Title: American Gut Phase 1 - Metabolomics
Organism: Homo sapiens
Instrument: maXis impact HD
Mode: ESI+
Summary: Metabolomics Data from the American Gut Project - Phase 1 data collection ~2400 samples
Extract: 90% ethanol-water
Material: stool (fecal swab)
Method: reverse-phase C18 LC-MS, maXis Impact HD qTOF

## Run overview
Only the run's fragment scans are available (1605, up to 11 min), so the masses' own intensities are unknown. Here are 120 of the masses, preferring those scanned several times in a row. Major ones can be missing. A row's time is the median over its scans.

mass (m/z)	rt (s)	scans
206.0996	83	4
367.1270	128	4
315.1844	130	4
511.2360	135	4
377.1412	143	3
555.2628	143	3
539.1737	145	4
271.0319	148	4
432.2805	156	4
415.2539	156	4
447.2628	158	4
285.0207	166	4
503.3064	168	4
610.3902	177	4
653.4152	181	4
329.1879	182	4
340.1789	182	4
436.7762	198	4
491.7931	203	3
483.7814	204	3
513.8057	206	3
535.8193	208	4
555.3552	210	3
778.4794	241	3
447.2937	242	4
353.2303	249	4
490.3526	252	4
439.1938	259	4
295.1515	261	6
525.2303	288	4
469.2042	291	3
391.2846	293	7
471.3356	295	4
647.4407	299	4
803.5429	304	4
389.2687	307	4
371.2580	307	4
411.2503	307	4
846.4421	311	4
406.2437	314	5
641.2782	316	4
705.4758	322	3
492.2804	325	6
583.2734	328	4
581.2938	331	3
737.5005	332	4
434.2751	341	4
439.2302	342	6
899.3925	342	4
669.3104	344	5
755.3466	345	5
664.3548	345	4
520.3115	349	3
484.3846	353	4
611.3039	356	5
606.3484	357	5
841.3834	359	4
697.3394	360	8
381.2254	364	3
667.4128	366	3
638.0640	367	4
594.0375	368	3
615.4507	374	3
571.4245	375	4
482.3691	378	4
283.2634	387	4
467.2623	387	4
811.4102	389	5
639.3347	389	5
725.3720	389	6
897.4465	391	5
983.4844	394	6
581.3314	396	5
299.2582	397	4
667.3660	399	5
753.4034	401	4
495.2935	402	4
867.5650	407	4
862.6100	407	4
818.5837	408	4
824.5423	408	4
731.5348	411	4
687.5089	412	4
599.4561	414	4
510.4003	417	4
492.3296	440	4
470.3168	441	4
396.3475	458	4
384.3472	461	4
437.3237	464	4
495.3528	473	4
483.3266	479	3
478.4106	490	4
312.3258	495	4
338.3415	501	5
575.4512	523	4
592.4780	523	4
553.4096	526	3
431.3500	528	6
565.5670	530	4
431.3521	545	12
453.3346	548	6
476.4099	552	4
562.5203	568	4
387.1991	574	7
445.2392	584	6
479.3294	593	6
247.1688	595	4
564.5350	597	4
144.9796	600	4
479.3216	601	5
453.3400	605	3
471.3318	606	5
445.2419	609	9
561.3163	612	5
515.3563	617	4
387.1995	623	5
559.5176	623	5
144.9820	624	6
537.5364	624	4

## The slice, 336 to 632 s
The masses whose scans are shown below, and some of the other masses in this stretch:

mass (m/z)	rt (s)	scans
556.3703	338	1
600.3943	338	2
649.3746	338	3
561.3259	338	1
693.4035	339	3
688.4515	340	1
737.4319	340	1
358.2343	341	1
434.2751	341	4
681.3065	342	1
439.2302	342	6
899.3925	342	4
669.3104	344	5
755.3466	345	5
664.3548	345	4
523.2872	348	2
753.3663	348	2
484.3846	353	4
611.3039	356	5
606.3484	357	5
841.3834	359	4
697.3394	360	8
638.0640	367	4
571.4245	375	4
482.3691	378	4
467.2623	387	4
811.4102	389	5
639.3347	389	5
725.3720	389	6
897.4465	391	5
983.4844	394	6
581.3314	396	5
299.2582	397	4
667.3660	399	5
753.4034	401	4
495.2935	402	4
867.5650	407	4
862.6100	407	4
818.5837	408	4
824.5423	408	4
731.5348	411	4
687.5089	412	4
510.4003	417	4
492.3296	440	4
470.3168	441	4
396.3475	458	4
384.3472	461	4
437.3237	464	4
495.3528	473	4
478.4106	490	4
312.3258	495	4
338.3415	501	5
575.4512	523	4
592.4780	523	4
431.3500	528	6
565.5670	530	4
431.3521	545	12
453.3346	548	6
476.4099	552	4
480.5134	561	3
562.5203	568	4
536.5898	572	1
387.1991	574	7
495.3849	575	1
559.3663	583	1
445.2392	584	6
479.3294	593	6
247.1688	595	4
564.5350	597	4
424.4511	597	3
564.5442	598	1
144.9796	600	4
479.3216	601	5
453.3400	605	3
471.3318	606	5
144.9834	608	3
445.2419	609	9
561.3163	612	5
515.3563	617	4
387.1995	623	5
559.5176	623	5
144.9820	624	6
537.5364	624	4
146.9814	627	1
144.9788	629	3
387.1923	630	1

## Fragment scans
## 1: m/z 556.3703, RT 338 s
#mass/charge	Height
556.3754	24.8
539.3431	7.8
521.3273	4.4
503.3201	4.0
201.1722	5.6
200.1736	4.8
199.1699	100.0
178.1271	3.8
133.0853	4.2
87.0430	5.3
Likely CCCCCCCCCC(=O)OCCOCCOCCOCCOCCOCCOCCOCC(=O)O (C26H50O11, [M+NH4]+). (p = 0.75). Class: Carboxylic acids and derivatives.
Candidates for C26H50O11 [M+NH4]+, with the chance of each: CCCCCCCCCC(=O)OCCOCCOCCOCCOCCOCCOCCOCC(=O)O: 0.75; not listed: 0.25
Peak assignments: 87.0430: C4H7O2+; 199.1699: C12H23O2+ (*CCOC(=O)CCCCCCCCC); 503.3201: C26H47O9+ (loss of 2 H2O + NH3); 539.3431: C26H51O11+ (loss of NH3)

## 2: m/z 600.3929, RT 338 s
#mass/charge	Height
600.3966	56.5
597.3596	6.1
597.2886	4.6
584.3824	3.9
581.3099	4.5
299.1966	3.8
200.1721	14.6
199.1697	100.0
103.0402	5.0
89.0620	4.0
Best ion formula, uncertain: C28H58NO12+. A better scan would help confirm this. (p = 0.72).
Peak assignments: 199.1697: C12H23O2+; 600.3966: C28H58NO12+ (precursor)

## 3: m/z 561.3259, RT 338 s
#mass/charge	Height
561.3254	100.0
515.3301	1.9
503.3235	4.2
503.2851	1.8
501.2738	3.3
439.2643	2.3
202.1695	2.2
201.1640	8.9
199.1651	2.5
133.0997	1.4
Appears at about the same time as scan 1, and the two masses fit one molecule, C26H50O11, as [M+NH4]+ there and [M+Na]+ here. The ion is then C26H50NaO11+.

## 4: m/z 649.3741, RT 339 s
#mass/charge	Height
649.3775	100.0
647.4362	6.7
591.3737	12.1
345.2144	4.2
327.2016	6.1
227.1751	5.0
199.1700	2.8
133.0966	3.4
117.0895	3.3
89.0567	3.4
Best ion formula, uncertain: C30H58NaO13+. A better scan would help confirm this.

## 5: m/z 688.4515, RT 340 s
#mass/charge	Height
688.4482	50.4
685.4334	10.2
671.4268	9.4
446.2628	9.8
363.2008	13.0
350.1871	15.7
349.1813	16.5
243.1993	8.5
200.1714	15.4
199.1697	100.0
Best ion formula, uncertain: C32H66NO14+. A better scan would help confirm this. (p = 0.81).
Peak assignments: 199.1697: C12H23O2+; 350.1871: C23H26O3+•; 363.2008: C17H31O8+; 688.4482: C32H66NO14+ (precursor)

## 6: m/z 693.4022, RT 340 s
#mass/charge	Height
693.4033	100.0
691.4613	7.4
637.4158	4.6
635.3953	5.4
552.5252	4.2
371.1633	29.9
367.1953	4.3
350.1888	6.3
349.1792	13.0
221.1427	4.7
Best ion formula, uncertain: C32H62NaO14+. Another ion of the same compound would help confirm this.

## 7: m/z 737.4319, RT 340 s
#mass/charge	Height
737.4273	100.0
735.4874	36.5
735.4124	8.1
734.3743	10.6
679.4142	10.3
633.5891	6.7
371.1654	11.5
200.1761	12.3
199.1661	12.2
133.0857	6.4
Best ion formula, uncertain: C34H66NaO15+. Another ion of the same compound would help confirm this.

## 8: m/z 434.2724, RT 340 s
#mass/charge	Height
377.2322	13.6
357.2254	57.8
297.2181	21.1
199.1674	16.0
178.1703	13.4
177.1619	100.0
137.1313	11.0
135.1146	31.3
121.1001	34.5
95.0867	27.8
Composition C21H40NO8+; not identified further. A better scan would help confirm this. Some main peaks are unassigned, so the spectrum may be mixed.

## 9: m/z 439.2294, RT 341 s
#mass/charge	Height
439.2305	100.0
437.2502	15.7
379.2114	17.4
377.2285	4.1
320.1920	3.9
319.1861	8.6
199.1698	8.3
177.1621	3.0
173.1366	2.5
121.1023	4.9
Best ion formula, uncertain: C21H36NaO8+. A better scan would help confirm this. (p = 0.82).
Peak assignments: 199.1698: C12H23O2+; 319.1861: C17H28NaO4+; 377.2285: C20H34NaO5+ (loss of CH2O3); 379.2114: C21H31O6+; 439.2305: C21H36NaO8+ (precursor)

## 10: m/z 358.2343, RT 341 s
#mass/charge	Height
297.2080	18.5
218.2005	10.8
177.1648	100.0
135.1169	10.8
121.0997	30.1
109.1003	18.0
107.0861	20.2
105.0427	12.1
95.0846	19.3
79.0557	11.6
Small ions: 135.1169 C10H15+, 109.1003 C8H13+, 107.0861 C8H11+, 95.0846 C7H11+.

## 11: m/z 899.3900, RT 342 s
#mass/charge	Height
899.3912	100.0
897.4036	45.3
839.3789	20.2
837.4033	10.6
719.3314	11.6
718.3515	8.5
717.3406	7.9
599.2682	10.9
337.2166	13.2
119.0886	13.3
Best ion formula, uncertain: C41H64NaO20+. A better scan would help confirm this.

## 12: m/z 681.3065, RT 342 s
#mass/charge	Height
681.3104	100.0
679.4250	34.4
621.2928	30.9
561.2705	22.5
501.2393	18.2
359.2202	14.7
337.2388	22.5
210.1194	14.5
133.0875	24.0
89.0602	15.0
Best ion formula, uncertain: C32H50NaO14+. A better scan would help confirm this.

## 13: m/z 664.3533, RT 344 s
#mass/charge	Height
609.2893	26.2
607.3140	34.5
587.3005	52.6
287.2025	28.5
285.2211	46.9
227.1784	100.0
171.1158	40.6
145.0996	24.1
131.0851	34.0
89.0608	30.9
Best ion formula, uncertain: C31H54NO14+. (p = 0.55).
Peak assignments: 131.0851: C10H11+; 171.1158: C13H15+; 227.1784: C17H23+; 285.2211: C20H29O+

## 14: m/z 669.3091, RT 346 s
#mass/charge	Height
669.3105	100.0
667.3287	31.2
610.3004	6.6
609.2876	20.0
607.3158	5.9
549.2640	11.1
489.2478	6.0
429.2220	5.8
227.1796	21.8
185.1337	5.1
Best ion formula, uncertain: C31H50NaO14+. (p = 0.71).
Peak assignments: 227.1796: C17H23+; 429.2220: C23H34NaO6+; 489.2478: C25H38NaO8+; 549.2640: C27H42NaO10+; 609.2876: C29H46NaO12+ (loss of C2H4O2); 610.3004: C31H46O12+•; 669.3105: C31H50NaO14+ (precursor)

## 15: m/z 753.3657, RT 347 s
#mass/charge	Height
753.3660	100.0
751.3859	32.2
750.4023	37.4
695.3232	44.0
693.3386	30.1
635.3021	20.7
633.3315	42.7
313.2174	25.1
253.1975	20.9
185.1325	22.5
Best ion formula, uncertain: C36H58NaO15+. A better scan would help confirm this.

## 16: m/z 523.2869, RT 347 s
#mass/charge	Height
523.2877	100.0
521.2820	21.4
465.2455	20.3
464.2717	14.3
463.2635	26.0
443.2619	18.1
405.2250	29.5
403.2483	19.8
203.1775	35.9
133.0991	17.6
Best ion formula, uncertain: C26H44NaO9+. (p = 0.80).
Peak assignments: 403.2483: C24H35O5+; 463.2635: C24H40NaO7+ (loss of C2H4O2); 464.2717: C24H41NaO7+•

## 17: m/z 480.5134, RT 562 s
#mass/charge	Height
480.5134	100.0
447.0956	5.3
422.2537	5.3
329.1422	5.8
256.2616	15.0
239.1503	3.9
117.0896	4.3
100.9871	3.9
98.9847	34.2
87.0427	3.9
Best ion formula, uncertain: C32H66NO+. A better scan would help confirm this.

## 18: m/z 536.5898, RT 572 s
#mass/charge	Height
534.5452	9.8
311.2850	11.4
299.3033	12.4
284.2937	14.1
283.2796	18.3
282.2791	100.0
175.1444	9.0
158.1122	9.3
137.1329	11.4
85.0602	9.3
Small ions: 137.1329 C10H17+.

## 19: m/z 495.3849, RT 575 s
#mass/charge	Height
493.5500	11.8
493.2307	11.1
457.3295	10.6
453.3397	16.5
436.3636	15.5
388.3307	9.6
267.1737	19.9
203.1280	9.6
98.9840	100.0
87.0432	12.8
Small ions: 87.0432 C4H7O2+.

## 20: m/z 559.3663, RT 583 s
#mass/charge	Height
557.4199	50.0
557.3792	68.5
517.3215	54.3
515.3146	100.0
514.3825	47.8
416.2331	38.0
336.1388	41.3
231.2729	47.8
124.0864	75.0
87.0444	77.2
Small ions: 124.0864 C6H10N3+, 87.0444 C4H7O2+.

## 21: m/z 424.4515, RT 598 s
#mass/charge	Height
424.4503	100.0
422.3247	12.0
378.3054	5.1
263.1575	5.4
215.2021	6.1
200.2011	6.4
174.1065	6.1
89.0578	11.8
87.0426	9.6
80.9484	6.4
Best ion formula, uncertain: C28H58NO+. A better scan would help confirm this.

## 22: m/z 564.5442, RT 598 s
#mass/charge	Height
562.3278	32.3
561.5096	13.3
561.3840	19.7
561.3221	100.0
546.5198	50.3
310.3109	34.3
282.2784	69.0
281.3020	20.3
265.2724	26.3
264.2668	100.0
Candidate ion formulas, none certain: C35H70N3O2+ 0.17.

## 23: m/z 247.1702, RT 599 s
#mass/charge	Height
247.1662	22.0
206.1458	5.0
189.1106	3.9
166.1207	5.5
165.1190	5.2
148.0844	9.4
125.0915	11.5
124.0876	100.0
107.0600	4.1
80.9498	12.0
Best ion formula, uncertain: C16H23O2+. A better scan would help confirm this. (p = 0.57)

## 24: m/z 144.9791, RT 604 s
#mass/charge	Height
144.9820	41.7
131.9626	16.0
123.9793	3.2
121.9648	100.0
Reads as inorganic or metal-containing ion. A better scan would help confirm this. (p = 0.52)

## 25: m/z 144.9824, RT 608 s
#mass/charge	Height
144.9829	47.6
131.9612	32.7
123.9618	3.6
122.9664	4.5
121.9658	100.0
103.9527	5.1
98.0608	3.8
Reads as inorganic or metal-containing ion. (p = 0.80)

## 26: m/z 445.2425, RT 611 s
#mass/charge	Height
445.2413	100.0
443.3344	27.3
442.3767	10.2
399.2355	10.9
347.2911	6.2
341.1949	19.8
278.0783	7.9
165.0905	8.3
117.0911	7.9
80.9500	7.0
Precursor loses CH2O2 to 399.2355. Small ions: 117.0911 C6H13O2+.

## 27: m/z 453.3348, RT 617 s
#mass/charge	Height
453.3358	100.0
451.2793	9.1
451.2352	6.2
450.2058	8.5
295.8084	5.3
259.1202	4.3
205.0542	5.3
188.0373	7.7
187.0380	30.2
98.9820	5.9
Best ion formula, uncertain: C30H45O3+. A better scan would help confirm this.

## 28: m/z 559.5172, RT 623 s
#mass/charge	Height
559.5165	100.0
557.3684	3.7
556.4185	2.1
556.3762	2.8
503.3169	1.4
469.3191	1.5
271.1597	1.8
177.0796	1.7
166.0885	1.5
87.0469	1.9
Best ion formula, uncertain: C34H68N2NaO2+. Another ion of the same compound would help confirm this.

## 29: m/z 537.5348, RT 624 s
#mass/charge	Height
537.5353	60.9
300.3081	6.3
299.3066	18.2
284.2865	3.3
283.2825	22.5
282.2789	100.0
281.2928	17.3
[M+H]+ of C34H68N2O2; a weak lead is N-[2-(hexadecanoylamino)ethyl]hexadecanamide, CCCCCCCCCCCCCCCC(=O)NCCNC(=O)CCCCCCCCCCCCCCC or something close to it. (p = 0.63). Class: Fatty Acyls. A better scan would help confirm this.
Peak assignments: 282.2789: C18H36NO+; 299.3066: C18H39N2O+; 537.5353: C34H69N2O2+ (precursor)

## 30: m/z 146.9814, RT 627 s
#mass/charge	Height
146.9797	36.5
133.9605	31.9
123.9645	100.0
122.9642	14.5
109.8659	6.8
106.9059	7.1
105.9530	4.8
Reads as inorganic or metal-containing ion. (p = 0.80)

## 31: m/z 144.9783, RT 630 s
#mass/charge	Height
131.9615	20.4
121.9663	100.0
Reads as inorganic or metal-containing ion. A better scan would help confirm this. (p = 0.75)

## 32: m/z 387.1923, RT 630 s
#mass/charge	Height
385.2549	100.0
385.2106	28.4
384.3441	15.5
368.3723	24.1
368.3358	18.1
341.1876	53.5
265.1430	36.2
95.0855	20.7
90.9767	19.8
Precursor loses CH2O2 to 341.1876. Small ions: 95.0855 C7H11+.

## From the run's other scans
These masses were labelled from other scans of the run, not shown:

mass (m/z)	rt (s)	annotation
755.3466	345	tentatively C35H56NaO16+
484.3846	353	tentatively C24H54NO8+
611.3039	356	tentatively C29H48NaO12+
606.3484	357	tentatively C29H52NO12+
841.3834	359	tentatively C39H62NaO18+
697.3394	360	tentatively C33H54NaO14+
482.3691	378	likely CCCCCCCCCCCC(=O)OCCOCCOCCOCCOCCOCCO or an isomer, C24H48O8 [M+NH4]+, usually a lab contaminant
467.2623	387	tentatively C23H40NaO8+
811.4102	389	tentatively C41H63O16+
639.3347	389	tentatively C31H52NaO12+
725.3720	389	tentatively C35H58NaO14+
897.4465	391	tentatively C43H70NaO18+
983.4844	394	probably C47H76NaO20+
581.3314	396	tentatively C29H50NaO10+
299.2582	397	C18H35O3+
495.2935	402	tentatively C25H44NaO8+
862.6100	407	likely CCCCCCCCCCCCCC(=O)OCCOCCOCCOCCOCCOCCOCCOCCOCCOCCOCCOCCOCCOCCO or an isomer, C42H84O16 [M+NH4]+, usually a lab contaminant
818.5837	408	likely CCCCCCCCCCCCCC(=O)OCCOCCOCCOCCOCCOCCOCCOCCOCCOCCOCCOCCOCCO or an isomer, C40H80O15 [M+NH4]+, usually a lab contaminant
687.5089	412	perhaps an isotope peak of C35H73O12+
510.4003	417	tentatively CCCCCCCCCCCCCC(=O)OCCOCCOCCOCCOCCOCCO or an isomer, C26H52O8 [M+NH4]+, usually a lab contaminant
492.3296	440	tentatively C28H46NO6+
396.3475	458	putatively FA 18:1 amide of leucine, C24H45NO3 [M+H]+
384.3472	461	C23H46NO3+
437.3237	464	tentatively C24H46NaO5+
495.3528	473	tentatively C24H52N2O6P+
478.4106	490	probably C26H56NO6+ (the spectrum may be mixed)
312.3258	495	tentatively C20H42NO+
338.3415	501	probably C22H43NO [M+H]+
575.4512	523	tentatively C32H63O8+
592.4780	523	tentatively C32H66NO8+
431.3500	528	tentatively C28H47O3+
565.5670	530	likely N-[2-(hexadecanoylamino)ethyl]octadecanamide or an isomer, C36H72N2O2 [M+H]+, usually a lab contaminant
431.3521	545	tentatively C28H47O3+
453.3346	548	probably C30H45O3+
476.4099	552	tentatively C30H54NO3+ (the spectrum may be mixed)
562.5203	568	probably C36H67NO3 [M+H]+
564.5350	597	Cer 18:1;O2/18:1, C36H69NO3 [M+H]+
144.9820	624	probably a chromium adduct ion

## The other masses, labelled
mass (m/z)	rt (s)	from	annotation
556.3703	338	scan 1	likely CCCCCCCCCC(=O)OCCOCCOCCOCCOCCOCCOCCOCC(=O)O, C26H50O11 [M+NH4]+, usually a lab contaminant
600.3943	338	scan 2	tentatively C28H58NO12+
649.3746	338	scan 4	tentatively C30H58NaO13+, in a PEG-type series, so probably a contaminant
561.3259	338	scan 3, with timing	probably [M+Na]+ of the molecule that gives 556.3703 (likely CCCCCCCCCC(=O)OCCOCCOCCOCCOCCOCCOCCOCC(=O)O), usually a lab contaminant
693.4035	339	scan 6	tentatively C32H62NaO14+, in a PEG-type series, so probably a contaminant
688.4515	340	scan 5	tentatively C32H66NO14+
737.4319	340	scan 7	tentatively C34H66NaO15+, in a PEG-type series, so probably a contaminant
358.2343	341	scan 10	unlabelled
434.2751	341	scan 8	probably C21H40NO8+ (the spectrum may be mixed)
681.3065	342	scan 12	tentatively C32H50NaO14+
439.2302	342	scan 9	tentatively C21H36NaO8+
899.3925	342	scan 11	tentatively C41H64NaO20+
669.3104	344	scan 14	tentatively C31H50NaO14+
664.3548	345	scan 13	tentatively C31H54NO14+
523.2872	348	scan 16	tentatively C26H44NaO9+
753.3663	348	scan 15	tentatively C36H58NaO15+
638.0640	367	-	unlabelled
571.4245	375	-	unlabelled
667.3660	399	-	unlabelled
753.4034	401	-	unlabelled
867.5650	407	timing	probably [M+Na]+ of the molecule that gives 862.6100 (C42H84O16), usually a lab contaminant
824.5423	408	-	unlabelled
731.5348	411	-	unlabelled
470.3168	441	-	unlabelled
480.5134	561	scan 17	tentatively C32H66NO+
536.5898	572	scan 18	unlabelled
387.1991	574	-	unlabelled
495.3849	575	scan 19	unlabelled
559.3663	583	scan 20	unlabelled
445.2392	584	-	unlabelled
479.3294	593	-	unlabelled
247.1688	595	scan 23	tentatively C16H23O2+
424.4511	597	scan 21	tentatively C28H58NO+
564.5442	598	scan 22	unlabelled
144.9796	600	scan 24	probably an inorganic or metal-containing ion
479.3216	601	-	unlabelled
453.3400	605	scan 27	tentatively C30H45O3+
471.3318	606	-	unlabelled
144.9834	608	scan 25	probably an inorganic or metal-containing ion
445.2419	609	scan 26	unlabelled
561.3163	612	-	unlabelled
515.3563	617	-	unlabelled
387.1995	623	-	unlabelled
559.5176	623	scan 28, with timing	probably [M+Na]+ of the molecule that gives 537.5364 (tentatively N-[2-(hexadecanoylamino)ethyl]hexadecanamide or an isomer), usually a lab contaminant
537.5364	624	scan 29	tentatively N-[2-(hexadecanoylamino)ethyl]hexadecanamide or an isomer, C34H68N2O2 [M+H]+, usually a lab contaminant
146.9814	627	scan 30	probably an inorganic or metal-containing ion
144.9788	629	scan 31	probably an inorganic or metal-containing ion
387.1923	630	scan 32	unlabelled

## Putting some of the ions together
- At 338 s, 2 masses probably come from one molecule, likely CCCCCCCCCC(=O)OCCOCCOCCOCCOCCOCCOCCOCC(=O)O (C26H50O11), usually a lab contaminant: 556.3703 [M+NH4]+ and 561.3259 [M+Na]+.
- At 407 s, 2 masses probably come from one molecule, likely CCCCCCCCCCCCCC(=O)OCCOCCOCCOCCOCCOCCOCCOCCOCCOCCOCCOCCOCCOCCO or an isomer (C42H84O16), usually a lab contaminant: 862.6100 [M+NH4]+ and 867.5650 [M+Na]+.
- At 624 s, 2 masses probably come from one molecule, tentatively N-[2-(hexadecanoylamino)ethyl]hexadecanamide or an isomer (C34H68N2O2), usually a lab contaminant: 537.5364 [M+H]+ and 559.5176 [M+Na]+.